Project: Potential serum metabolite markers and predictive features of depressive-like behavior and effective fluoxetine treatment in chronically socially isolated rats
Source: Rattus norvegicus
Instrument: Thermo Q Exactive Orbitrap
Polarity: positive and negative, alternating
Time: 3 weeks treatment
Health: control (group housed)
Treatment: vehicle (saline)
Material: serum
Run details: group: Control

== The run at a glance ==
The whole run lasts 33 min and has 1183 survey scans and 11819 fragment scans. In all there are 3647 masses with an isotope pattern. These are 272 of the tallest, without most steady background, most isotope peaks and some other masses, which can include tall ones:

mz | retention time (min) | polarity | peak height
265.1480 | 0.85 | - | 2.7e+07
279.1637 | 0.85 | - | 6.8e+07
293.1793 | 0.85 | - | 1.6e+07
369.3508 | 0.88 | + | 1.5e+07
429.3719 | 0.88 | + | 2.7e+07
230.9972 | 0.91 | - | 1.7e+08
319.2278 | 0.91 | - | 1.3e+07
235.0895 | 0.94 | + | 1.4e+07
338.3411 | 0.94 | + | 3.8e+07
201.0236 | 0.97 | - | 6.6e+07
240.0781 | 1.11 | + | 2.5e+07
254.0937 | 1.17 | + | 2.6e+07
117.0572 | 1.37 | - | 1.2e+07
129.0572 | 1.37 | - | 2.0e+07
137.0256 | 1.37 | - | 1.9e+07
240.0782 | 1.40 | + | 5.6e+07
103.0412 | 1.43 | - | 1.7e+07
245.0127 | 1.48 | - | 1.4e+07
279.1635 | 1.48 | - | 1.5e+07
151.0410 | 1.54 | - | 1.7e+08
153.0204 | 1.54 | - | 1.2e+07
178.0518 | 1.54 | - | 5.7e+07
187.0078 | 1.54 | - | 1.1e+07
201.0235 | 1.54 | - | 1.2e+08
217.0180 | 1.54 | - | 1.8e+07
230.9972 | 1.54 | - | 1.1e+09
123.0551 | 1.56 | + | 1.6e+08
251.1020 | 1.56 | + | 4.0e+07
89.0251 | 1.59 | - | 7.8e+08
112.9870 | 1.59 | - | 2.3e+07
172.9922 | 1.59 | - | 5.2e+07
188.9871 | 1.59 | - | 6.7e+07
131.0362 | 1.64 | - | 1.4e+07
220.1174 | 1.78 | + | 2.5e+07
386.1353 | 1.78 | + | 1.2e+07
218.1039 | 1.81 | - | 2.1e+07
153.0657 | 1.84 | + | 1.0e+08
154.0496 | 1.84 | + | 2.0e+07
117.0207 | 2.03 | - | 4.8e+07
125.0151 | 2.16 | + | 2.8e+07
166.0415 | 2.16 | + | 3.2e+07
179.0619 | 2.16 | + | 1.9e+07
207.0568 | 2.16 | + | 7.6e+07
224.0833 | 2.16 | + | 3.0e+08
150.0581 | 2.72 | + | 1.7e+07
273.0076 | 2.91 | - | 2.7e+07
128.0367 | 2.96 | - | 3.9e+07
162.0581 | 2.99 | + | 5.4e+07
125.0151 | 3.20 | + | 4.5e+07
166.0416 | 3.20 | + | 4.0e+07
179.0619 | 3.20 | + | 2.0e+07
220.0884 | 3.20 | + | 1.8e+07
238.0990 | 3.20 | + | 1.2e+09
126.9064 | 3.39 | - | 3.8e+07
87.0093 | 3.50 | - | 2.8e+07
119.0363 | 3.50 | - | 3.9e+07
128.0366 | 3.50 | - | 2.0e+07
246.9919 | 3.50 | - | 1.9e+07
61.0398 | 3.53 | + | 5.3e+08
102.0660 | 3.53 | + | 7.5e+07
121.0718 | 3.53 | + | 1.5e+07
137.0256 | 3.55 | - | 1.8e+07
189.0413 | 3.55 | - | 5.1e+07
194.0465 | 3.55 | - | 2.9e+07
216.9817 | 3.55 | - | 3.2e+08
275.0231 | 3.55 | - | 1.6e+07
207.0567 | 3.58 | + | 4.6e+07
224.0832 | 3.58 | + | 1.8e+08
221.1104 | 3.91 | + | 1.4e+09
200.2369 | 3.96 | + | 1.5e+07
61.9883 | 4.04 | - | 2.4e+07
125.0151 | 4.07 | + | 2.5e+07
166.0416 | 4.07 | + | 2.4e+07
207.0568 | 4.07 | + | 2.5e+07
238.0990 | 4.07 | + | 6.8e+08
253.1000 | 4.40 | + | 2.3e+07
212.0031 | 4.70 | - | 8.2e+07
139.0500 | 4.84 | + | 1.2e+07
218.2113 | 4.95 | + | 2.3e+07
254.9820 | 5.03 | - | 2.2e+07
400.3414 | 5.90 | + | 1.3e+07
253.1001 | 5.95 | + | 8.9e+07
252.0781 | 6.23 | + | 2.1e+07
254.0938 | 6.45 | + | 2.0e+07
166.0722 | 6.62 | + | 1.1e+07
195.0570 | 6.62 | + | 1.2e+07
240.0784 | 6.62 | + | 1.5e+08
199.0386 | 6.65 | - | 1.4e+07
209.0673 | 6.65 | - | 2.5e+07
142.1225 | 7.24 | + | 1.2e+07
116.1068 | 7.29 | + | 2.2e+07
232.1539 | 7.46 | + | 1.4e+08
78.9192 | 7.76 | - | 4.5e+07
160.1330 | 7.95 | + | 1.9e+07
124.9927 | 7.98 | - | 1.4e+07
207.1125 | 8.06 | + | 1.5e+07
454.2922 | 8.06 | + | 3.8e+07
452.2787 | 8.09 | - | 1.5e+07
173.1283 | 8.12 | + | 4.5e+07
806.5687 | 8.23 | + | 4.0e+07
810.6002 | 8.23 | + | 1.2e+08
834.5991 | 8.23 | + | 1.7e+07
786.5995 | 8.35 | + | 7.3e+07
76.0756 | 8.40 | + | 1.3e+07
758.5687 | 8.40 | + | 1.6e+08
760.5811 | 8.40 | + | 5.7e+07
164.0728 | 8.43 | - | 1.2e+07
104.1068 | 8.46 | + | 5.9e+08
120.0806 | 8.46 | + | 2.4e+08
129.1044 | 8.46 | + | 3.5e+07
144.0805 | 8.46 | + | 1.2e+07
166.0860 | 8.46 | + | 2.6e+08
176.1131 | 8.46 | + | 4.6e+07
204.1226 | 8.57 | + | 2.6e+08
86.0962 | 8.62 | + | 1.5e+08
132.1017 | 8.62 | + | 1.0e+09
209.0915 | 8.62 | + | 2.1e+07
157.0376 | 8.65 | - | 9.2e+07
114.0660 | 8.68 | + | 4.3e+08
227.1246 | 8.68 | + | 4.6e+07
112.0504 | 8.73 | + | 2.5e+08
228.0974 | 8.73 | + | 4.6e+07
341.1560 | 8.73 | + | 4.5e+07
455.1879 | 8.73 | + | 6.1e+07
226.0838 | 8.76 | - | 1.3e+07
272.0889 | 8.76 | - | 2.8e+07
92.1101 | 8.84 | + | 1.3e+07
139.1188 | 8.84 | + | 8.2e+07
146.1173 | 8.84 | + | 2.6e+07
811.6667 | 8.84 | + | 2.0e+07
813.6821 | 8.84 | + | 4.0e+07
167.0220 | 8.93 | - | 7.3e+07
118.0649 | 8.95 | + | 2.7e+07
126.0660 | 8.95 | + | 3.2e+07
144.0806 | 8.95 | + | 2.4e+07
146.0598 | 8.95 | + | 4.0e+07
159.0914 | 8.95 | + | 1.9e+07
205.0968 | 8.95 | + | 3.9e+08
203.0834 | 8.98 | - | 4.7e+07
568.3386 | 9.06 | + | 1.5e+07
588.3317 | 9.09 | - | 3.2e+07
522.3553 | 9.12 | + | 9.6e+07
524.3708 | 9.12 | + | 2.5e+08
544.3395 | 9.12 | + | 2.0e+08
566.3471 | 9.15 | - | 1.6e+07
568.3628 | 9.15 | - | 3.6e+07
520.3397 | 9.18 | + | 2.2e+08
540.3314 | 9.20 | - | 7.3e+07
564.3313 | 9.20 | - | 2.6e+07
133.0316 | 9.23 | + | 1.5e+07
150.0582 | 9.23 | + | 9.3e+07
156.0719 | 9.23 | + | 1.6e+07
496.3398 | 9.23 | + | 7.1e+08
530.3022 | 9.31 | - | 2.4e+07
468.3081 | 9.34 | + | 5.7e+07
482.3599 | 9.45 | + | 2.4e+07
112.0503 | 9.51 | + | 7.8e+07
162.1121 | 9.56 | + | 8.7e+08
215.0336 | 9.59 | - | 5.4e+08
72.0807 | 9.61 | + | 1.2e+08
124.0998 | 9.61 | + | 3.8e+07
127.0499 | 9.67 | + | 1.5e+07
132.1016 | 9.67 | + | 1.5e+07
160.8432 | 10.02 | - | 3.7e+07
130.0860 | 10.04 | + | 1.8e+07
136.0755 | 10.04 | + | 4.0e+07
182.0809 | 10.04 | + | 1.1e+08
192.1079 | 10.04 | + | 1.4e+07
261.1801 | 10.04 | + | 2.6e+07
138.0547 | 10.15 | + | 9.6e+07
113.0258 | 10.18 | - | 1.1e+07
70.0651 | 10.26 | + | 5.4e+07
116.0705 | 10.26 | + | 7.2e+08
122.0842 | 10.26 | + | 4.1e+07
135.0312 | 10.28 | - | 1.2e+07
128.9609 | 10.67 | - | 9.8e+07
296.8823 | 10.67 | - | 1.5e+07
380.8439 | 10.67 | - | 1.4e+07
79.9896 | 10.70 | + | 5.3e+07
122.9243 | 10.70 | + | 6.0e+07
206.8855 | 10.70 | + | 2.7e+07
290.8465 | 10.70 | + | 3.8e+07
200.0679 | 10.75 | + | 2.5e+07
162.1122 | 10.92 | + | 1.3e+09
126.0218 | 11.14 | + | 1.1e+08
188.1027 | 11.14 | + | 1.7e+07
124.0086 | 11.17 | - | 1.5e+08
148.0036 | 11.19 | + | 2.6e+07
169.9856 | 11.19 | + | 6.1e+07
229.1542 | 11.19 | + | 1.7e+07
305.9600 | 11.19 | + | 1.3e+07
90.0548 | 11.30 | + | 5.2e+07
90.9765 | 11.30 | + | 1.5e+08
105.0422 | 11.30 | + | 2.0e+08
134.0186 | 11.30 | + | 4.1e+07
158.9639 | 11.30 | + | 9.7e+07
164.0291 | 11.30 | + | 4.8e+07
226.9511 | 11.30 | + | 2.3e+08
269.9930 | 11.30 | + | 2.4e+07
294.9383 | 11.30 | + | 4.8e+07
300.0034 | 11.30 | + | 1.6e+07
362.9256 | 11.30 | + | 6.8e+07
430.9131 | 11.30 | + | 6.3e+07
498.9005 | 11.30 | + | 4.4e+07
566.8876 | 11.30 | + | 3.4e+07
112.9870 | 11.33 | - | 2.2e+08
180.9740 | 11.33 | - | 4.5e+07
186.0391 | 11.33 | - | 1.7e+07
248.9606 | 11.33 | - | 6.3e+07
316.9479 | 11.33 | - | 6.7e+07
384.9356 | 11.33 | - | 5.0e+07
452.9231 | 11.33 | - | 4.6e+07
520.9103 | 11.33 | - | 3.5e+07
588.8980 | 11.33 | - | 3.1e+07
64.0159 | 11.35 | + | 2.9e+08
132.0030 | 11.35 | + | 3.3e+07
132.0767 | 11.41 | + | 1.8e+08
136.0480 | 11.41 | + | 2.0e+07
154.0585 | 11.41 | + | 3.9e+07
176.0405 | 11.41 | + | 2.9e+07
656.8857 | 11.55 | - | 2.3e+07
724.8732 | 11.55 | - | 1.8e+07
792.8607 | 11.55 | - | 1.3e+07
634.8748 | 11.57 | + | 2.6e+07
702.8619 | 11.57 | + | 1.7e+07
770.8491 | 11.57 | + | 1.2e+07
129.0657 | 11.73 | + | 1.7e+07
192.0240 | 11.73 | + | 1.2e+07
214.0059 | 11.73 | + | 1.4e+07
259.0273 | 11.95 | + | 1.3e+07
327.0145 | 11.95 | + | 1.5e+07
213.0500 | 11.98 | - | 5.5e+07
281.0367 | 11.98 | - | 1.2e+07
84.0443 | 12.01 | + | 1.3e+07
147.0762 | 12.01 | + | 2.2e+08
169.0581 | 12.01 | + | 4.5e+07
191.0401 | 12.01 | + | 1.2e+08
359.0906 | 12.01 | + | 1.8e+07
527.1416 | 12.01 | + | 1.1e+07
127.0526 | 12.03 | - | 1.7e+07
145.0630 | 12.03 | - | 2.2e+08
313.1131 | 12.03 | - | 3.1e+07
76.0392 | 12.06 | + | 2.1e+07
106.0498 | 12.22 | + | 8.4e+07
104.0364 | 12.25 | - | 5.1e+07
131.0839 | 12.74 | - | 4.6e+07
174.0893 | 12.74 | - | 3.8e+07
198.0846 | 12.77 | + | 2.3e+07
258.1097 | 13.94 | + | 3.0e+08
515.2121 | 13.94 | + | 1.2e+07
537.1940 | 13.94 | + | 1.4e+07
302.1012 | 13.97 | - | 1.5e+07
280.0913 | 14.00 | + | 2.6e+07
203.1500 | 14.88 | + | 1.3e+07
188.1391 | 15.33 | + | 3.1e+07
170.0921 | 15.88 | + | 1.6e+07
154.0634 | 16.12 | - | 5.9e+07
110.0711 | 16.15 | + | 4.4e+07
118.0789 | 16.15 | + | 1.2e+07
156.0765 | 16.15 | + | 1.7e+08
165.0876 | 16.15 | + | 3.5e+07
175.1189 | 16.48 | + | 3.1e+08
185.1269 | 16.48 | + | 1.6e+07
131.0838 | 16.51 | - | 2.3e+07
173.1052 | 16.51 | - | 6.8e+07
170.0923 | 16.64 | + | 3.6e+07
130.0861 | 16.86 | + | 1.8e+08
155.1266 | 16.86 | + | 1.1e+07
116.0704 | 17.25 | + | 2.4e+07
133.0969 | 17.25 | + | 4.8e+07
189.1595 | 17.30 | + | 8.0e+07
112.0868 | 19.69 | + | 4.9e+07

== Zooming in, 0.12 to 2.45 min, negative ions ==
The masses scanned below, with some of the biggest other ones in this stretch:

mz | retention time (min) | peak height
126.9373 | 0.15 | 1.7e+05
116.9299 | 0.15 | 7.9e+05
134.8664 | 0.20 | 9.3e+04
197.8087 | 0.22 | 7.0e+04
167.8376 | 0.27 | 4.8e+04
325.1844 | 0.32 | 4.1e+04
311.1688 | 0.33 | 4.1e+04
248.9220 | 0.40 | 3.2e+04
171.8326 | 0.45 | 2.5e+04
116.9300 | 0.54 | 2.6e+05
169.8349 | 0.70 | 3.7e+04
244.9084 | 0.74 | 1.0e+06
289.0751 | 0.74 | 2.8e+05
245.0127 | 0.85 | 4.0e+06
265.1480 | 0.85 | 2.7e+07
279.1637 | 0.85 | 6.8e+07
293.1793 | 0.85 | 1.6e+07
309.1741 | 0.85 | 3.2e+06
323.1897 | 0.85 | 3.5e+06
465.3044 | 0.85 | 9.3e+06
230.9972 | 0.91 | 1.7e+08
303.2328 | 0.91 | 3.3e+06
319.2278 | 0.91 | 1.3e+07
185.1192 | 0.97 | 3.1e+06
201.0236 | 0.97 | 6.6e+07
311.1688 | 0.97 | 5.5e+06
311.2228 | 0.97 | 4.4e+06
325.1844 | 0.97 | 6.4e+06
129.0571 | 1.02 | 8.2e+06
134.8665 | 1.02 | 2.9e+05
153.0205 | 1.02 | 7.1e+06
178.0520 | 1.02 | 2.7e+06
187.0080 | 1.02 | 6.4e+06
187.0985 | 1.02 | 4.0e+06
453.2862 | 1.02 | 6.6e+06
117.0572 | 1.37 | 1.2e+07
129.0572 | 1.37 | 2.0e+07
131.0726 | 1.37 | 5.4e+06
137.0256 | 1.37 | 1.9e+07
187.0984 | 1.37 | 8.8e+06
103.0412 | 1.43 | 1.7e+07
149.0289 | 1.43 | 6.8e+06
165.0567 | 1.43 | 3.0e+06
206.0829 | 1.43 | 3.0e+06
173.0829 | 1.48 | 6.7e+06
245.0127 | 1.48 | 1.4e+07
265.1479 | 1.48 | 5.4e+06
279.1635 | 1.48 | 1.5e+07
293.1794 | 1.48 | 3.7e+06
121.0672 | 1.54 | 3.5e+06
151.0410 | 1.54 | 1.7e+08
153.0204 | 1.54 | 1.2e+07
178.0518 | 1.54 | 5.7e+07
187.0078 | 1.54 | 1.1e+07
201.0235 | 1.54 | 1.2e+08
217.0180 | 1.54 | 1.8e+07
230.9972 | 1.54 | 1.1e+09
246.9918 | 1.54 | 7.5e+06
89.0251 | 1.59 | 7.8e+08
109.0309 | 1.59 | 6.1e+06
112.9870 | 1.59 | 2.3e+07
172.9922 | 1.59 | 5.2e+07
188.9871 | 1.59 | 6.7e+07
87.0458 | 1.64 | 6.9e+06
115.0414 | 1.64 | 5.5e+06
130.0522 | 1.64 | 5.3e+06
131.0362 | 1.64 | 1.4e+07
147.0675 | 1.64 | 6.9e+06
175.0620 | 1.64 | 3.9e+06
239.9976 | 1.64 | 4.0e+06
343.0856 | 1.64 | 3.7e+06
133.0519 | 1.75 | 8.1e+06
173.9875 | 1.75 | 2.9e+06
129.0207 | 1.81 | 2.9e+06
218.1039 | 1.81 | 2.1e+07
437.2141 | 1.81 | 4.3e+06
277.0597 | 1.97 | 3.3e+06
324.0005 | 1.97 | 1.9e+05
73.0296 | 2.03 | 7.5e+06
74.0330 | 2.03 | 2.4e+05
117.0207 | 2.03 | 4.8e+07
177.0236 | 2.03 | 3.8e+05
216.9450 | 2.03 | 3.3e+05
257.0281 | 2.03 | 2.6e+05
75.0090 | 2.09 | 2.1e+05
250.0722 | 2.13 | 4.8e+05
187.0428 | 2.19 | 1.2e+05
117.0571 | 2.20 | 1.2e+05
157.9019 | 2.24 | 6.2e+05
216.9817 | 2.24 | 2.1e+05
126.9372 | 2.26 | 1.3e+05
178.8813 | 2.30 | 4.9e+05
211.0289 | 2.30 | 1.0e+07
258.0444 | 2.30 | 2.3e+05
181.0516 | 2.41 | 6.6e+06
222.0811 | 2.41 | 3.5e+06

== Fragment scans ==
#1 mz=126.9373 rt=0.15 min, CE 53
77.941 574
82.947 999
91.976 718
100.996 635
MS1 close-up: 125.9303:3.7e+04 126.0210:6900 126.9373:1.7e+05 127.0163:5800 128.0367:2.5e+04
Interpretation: Likely inorganic or metal-containing ion. Estimated probability 0.65.

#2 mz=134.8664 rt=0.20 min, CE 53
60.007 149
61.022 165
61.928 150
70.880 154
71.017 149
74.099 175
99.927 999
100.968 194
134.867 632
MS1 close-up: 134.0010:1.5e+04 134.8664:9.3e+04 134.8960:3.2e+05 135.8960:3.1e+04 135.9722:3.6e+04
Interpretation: Likely inorganic or metal-containing ion. A better scan would help confirm this. Estimated probability 0.76. The spectrum may be mixed.

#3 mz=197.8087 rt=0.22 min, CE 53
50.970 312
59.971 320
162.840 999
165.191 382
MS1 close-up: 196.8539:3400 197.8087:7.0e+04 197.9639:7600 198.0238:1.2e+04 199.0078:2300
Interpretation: Likely inorganic or metal-containing ion. Estimated probability 0.65.

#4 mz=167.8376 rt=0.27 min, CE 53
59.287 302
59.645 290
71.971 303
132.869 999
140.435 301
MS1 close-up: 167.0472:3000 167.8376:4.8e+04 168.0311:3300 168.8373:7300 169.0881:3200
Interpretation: Likely inorganic or metal-containing ion. A better scan would help confirm this. Estimated probability 0.78.

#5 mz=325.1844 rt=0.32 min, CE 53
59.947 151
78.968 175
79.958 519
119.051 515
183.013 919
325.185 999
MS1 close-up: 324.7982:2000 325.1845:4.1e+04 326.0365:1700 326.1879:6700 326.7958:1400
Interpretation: Best ion formula, uncertain: C18H29O3S-. Estimated probability 0.52. Likely class: Benzene and substituted derivatives.
Peak formulas, by exact mass:
119.051 C8H7O-
183.013 C8H7O3S-
325.185 C18H29O3S- (precursor)

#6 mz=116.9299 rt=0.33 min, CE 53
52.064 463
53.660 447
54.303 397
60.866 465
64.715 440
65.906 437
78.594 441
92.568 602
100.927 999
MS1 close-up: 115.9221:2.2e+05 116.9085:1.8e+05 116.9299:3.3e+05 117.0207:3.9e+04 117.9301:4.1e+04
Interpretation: Likely inorganic or metal-containing ion. A better scan would help confirm this. Estimated probability 0.78.

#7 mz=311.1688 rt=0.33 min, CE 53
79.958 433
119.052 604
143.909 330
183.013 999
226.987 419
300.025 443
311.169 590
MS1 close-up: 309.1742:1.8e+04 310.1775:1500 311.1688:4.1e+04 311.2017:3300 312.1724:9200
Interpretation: C17H27O3S-; most likely C17H28O3S as [M-H]-. No structure assigned. A better scan would help confirm this. Estimated probability 0.75.
Structure candidates for C17H28O3S [M-H]-, most likely first:
4-undecan-3-ylbenzenesulfonic acid, CCCCCCCCC(CC)c1ccc(S(=O)(=O)O)cc1 (26%)
C11-LAS, CCCCCCC(CCCC)c1ccc(S(=O)(=O)O)cc1 (9%)
4-undecan-4-ylbenzenesulfonic acid, CCCCCCCC(CCC)c1ccc(S(=O)(=O)O)cc1 (in silico) (4%)
something else (61%)
Peak formulas, by exact mass:
119.052 C8H7O-
183.013 C8H7O3S-
311.169 C17H27O3S- (precursor)

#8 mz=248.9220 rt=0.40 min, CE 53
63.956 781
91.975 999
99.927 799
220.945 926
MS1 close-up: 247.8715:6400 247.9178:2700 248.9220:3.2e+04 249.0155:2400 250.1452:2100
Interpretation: Likely inorganic or metal-containing ion. Estimated probability 0.65.

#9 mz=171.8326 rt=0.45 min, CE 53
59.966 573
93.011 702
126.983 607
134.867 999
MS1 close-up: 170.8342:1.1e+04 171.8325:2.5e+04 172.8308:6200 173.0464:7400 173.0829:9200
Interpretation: Likely inorganic or metal-containing ion. Estimated probability 0.65.

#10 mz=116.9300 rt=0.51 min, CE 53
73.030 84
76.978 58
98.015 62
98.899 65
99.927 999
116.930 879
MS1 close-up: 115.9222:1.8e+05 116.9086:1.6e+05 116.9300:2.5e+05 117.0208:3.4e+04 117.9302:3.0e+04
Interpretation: Likely inorganic or metal-containing ion. Estimated probability 0.65.

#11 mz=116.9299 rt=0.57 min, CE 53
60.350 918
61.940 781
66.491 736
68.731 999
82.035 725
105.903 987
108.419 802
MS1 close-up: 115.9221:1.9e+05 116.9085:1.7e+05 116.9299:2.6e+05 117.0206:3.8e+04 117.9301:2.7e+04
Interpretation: Likely inorganic or metal-containing ion. A better scan would help confirm this. Estimated probability 0.78.

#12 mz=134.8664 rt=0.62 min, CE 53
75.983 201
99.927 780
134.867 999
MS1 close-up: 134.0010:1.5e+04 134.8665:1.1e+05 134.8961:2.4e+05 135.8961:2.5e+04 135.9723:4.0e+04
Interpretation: Likely inorganic or metal-containing ion. A better scan would help confirm this. Estimated probability 0.78. The spectrum may be mixed.

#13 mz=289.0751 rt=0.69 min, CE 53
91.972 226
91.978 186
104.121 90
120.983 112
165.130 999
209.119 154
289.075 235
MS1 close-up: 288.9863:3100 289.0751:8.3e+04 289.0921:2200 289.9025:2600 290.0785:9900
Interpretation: Best ion formula, uncertain: C12H17O6S-. A better scan would help confirm this. Estimated probability 0.76.
Peak formulas, by exact mass:
165.130 C11H17O-
209.119 C12H17O3-
289.075 C12H17O6S- (precursor)

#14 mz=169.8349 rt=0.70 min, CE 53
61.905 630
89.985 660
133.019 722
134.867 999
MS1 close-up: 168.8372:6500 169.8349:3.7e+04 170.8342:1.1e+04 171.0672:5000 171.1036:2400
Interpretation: Likely inorganic or metal-containing ion. Estimated probability 0.65.

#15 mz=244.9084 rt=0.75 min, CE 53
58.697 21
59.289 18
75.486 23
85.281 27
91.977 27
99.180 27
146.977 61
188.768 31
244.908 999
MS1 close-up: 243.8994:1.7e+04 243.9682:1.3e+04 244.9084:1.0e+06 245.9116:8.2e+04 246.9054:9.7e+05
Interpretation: Likely inorganic or metal-containing ion. A better scan would help confirm this. Estimated probability 0.78.

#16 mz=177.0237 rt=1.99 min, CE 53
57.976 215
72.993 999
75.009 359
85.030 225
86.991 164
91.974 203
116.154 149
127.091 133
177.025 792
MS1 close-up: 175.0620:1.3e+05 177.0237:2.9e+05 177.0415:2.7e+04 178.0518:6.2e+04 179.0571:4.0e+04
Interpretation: Best ion formula, uncertain: C7H5N4S-. A better scan would help confirm this. Much of the strong signal is not assigned to this ion.

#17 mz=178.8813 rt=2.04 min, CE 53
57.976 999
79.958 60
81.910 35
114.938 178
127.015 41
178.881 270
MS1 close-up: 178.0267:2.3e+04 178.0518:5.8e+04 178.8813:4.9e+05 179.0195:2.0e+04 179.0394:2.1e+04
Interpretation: Likely inorganic or metal-containing ion. Estimated probability 0.80.

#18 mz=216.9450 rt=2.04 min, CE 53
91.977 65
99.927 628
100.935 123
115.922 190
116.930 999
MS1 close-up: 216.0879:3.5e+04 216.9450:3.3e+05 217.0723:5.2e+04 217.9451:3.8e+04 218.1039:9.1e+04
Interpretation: Likely inorganic or metal-containing ion. Estimated probability 0.80.

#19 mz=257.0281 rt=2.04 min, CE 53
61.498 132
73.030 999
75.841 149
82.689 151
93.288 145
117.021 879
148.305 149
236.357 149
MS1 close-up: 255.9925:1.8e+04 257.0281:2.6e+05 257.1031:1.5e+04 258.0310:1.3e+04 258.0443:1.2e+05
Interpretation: Ion formula C8H10NaO8-; adduct and structure open. Another ion of the same compound would help confirm this. Much of the strong signal is not assigned to this ion.

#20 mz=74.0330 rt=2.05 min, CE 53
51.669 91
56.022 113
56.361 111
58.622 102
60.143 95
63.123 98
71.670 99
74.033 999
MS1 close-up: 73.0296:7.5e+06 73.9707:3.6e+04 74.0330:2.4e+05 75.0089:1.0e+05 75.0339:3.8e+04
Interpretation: Best ion formula, uncertain: C3H5O2-. The selected precursor is its M+1 isotope peak.

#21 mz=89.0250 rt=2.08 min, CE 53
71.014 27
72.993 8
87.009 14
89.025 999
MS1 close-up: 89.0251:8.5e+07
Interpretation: C3H5O3-; most likely C3H6O3 as [M-H]-. No structure assigned. Estimated probability 0.84.
Structure candidates for C3H6O3 [M-H]-, most likely first:
Lactic acid, CC(O)C(=O)O (12%)
1,1-dihydroxypropan-2-one, CC(=O)C(O)O (8%)
Dihydroxyacetone, O=C(CO)CO (6%)
prop-2-ene-1,1,2-triol, C=C(O)C(O)O (5%)
3,3-dihydroxypropanal, O=CCC(O)O (4%)
something else (65%)
Peak formulas, by exact mass:
71.014 C3H3O2-
72.993 C2HO3-
89.025 C3H5O3- (precursor)

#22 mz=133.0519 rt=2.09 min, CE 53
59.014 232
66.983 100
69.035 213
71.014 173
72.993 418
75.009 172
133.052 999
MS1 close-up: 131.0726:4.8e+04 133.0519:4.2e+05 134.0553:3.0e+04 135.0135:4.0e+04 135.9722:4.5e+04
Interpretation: No formula scored well. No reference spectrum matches.

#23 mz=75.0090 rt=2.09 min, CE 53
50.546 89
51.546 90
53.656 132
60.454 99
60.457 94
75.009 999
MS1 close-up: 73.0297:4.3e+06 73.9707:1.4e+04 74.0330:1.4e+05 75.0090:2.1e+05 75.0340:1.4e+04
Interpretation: Ion formula C2H3O3-; adduct and structure open. A better scan would help confirm this.

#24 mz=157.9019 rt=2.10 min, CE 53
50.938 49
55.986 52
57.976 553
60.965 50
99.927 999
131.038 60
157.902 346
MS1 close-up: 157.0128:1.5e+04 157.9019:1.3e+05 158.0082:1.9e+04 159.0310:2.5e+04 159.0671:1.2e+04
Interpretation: Likely inorganic or metal-containing ion. Estimated probability 0.65.

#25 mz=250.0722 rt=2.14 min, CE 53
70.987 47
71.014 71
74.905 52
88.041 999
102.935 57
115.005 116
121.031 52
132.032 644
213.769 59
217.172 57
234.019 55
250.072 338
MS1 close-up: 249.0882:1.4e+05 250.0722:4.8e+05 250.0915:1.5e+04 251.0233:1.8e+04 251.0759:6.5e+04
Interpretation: No formula scored well. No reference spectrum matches.

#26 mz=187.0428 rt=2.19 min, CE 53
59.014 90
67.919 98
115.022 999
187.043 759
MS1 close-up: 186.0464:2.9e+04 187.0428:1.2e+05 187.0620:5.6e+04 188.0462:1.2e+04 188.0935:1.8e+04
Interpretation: C8H11O3S-; most likely C8H12O3S as [M-H]-. No structure assigned. Estimated probability 0.79.
Structure candidates for C8H12O3S [M-H]-, most likely first:
3-(2-oxothian-3-yl)propanoic acid, O=C(O)CCC1CCCSC1=O (12%)
something else (88%)
Peak formulas, by exact mass:
59.014 C2H3O2-
115.022 C5H7OS-
187.043 C8H11O3S- (precursor)

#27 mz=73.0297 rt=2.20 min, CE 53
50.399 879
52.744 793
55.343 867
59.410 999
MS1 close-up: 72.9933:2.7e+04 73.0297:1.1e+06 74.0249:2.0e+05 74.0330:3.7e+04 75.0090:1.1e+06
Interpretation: Best ion formula, uncertain: C3H5O2-. A better scan would help confirm this. Much of the strong signal is not assigned to this ion.

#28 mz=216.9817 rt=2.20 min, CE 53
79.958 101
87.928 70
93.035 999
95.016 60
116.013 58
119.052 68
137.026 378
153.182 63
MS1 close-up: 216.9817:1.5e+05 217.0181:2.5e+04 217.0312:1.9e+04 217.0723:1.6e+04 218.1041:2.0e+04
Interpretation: Best ion formula, uncertain: C7H5O6S-. Estimated probability 0.80.
Structure candidates for C7H6O6S [M-H]-, most likely first:
4-Hydroxybenzoic acid sulfate, O=C(O)c1ccc(OS(=O)(=O)O)cc1 (11%)
3-Hydroxybenzoic acid sulfate, O=C(O)c1cccc(OS(=O)(=O)O)c1 (10%)
something else (79%)
Peak formulas, by exact mass:
93.035 C6H5O-
137.026 C7H5O3-

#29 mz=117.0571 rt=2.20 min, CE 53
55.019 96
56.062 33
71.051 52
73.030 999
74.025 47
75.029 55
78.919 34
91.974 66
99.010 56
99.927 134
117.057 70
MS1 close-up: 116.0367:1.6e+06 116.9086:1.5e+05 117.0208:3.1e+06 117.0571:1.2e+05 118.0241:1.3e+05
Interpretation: No formula scored well. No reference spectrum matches. The spectrum may be mixed.

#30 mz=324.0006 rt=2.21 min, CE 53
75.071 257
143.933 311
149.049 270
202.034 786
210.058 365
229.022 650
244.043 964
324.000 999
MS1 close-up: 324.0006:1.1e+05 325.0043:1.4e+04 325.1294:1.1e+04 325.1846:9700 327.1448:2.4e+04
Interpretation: Best ion formula, uncertain: C13H10NO5S2-. A better scan would help confirm this.

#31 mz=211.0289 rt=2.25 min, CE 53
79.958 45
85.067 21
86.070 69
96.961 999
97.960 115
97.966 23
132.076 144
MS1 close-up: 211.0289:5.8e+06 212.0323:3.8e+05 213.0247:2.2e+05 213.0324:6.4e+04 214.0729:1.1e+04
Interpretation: Likely inorganic or metal-containing ion. Estimated probability 0.80.

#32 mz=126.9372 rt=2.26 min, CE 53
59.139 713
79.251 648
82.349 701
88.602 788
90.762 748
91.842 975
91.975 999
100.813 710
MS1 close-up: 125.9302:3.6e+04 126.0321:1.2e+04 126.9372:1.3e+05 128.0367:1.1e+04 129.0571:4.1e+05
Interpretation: Likely inorganic or metal-containing ion. A better scan would help confirm this. Estimated probability 0.76.

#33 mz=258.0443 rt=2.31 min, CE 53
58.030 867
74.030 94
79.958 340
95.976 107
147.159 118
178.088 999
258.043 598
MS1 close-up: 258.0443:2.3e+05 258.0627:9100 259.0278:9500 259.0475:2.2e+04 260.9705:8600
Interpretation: Mass differences fit SO3 to 178.088. Tentative formulas, best first: C10H12NO5S- 0.58. The first would be C10H13NO5S as [M-H]-. Under C10H12NO5S-: fragments: 178.088 C10H12NO2-, 58.030 C2H4NO-. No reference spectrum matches.

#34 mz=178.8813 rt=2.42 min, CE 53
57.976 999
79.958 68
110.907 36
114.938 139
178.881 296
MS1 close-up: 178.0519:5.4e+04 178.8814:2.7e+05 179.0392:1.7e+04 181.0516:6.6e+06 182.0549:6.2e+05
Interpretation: Likely inorganic or metal-containing ion. Estimated probability 0.80.

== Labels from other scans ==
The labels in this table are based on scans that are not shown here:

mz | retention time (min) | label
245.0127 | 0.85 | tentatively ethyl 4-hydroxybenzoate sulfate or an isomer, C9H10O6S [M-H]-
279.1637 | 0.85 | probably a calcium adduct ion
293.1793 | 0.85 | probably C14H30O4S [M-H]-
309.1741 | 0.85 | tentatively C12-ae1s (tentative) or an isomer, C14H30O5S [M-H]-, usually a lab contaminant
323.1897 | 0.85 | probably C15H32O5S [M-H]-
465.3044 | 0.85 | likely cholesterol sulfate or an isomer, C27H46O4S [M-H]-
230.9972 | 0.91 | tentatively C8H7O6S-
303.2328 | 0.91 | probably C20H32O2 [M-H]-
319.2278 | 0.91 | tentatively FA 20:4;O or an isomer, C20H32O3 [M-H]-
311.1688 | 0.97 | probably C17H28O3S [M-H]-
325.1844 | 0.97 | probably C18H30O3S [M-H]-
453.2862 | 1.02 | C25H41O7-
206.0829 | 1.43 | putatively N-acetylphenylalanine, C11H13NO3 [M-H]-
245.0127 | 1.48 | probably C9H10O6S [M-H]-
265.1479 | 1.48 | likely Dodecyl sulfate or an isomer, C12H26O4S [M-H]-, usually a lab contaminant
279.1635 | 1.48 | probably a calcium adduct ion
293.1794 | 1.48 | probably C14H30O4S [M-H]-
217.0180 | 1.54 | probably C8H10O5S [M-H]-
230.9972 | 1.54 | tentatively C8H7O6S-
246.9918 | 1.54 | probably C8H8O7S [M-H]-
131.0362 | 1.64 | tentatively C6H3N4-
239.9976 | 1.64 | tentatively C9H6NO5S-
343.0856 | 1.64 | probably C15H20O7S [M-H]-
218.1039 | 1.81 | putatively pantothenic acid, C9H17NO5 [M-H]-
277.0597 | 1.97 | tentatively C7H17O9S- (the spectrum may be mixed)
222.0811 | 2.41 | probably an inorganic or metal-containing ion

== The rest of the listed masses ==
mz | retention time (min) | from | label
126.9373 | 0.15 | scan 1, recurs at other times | probably an inorganic or metal-containing ion (perhaps background, or a peak's tail)
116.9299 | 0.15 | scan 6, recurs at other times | probably an inorganic or metal-containing ion (perhaps background, or a peak's tail)
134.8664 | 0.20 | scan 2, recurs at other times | probably an inorganic or metal-containing ion (perhaps background, or a peak's tail)
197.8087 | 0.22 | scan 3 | probably an inorganic or metal-containing ion
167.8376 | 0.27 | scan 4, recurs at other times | probably an inorganic or metal-containing ion (perhaps background, or a peak's tail)
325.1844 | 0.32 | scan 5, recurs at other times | tentatively C18H29O3S- (perhaps background, or a peak's tail)
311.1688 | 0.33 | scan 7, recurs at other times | probably C17H28O3S [M-H]- (perhaps background, or a peak's tail)
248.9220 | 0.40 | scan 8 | probably an inorganic or metal-containing ion
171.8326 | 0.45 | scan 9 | probably an inorganic or metal-containing ion
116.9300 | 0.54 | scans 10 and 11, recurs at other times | probably an inorganic or metal-containing ion (perhaps background, or a peak's tail)
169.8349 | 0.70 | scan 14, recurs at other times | probably an inorganic or metal-containing ion (perhaps background, or a peak's tail)
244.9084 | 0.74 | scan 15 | probably an inorganic or metal-containing ion
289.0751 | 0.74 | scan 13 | tentatively C12H17O6S-
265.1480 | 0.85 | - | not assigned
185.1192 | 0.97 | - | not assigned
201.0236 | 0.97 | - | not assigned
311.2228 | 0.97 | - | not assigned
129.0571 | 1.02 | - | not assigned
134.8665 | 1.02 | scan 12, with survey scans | probably an isotope peak of 132.8692
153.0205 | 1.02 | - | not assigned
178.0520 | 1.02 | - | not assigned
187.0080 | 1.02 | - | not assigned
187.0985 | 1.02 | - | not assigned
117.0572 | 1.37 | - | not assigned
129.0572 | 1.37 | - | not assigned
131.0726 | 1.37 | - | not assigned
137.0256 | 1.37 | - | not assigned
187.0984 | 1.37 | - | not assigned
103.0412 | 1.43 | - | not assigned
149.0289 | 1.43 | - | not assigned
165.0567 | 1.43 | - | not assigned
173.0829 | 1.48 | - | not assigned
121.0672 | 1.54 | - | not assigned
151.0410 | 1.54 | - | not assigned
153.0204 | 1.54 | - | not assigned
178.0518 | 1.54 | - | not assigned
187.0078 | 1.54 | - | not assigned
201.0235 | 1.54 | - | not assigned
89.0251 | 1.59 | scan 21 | probably C3H6O3 [M-H]-
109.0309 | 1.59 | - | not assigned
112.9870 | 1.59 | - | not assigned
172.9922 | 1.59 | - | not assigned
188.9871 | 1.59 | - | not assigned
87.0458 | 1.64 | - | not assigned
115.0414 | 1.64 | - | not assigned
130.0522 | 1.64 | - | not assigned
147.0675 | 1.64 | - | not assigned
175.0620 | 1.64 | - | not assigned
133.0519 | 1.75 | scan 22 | not assigned
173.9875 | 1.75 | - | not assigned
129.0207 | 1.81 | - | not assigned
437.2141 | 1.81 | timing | probably [2M-H]- of the molecule that gives 218.1039 (putatively pantothenic acid)
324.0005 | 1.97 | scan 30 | tentatively C13H10NO5S2-
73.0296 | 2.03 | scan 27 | tentatively C3H5O2- (the spectrum may be mixed)
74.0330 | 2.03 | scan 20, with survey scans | probably an isotope peak of 73.0296
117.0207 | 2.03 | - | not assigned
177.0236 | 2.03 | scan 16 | tentatively C7H5N4S- (the spectrum may be mixed)
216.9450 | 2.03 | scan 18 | probably an inorganic or metal-containing ion
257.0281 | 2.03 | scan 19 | probably C8H10NaO8- (the spectrum may be mixed)
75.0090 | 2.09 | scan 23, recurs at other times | probably C2H3O3- (perhaps background, or a peak's tail)
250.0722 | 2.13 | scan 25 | not assigned
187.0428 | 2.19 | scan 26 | probably C8H12O3S [M-H]-
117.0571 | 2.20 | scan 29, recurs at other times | not assigned (perhaps background, or a peak's tail)
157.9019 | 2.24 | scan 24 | probably an inorganic or metal-containing ion
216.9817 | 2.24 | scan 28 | tentatively C7H5O6S-
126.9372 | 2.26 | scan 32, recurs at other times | probably an inorganic or metal-containing ion (perhaps background, or a peak's tail)
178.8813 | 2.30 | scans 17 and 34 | probably an inorganic or metal-containing ion
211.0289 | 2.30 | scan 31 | probably an inorganic or metal-containing ion
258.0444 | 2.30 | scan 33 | not assigned
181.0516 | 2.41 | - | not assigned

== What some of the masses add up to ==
- At 1.81 min, 2 masses probably come from one molecule, putatively pantothenic acid (C9H17NO5): 218.1039 [M-H]- and 437.2141 [2M-H]-.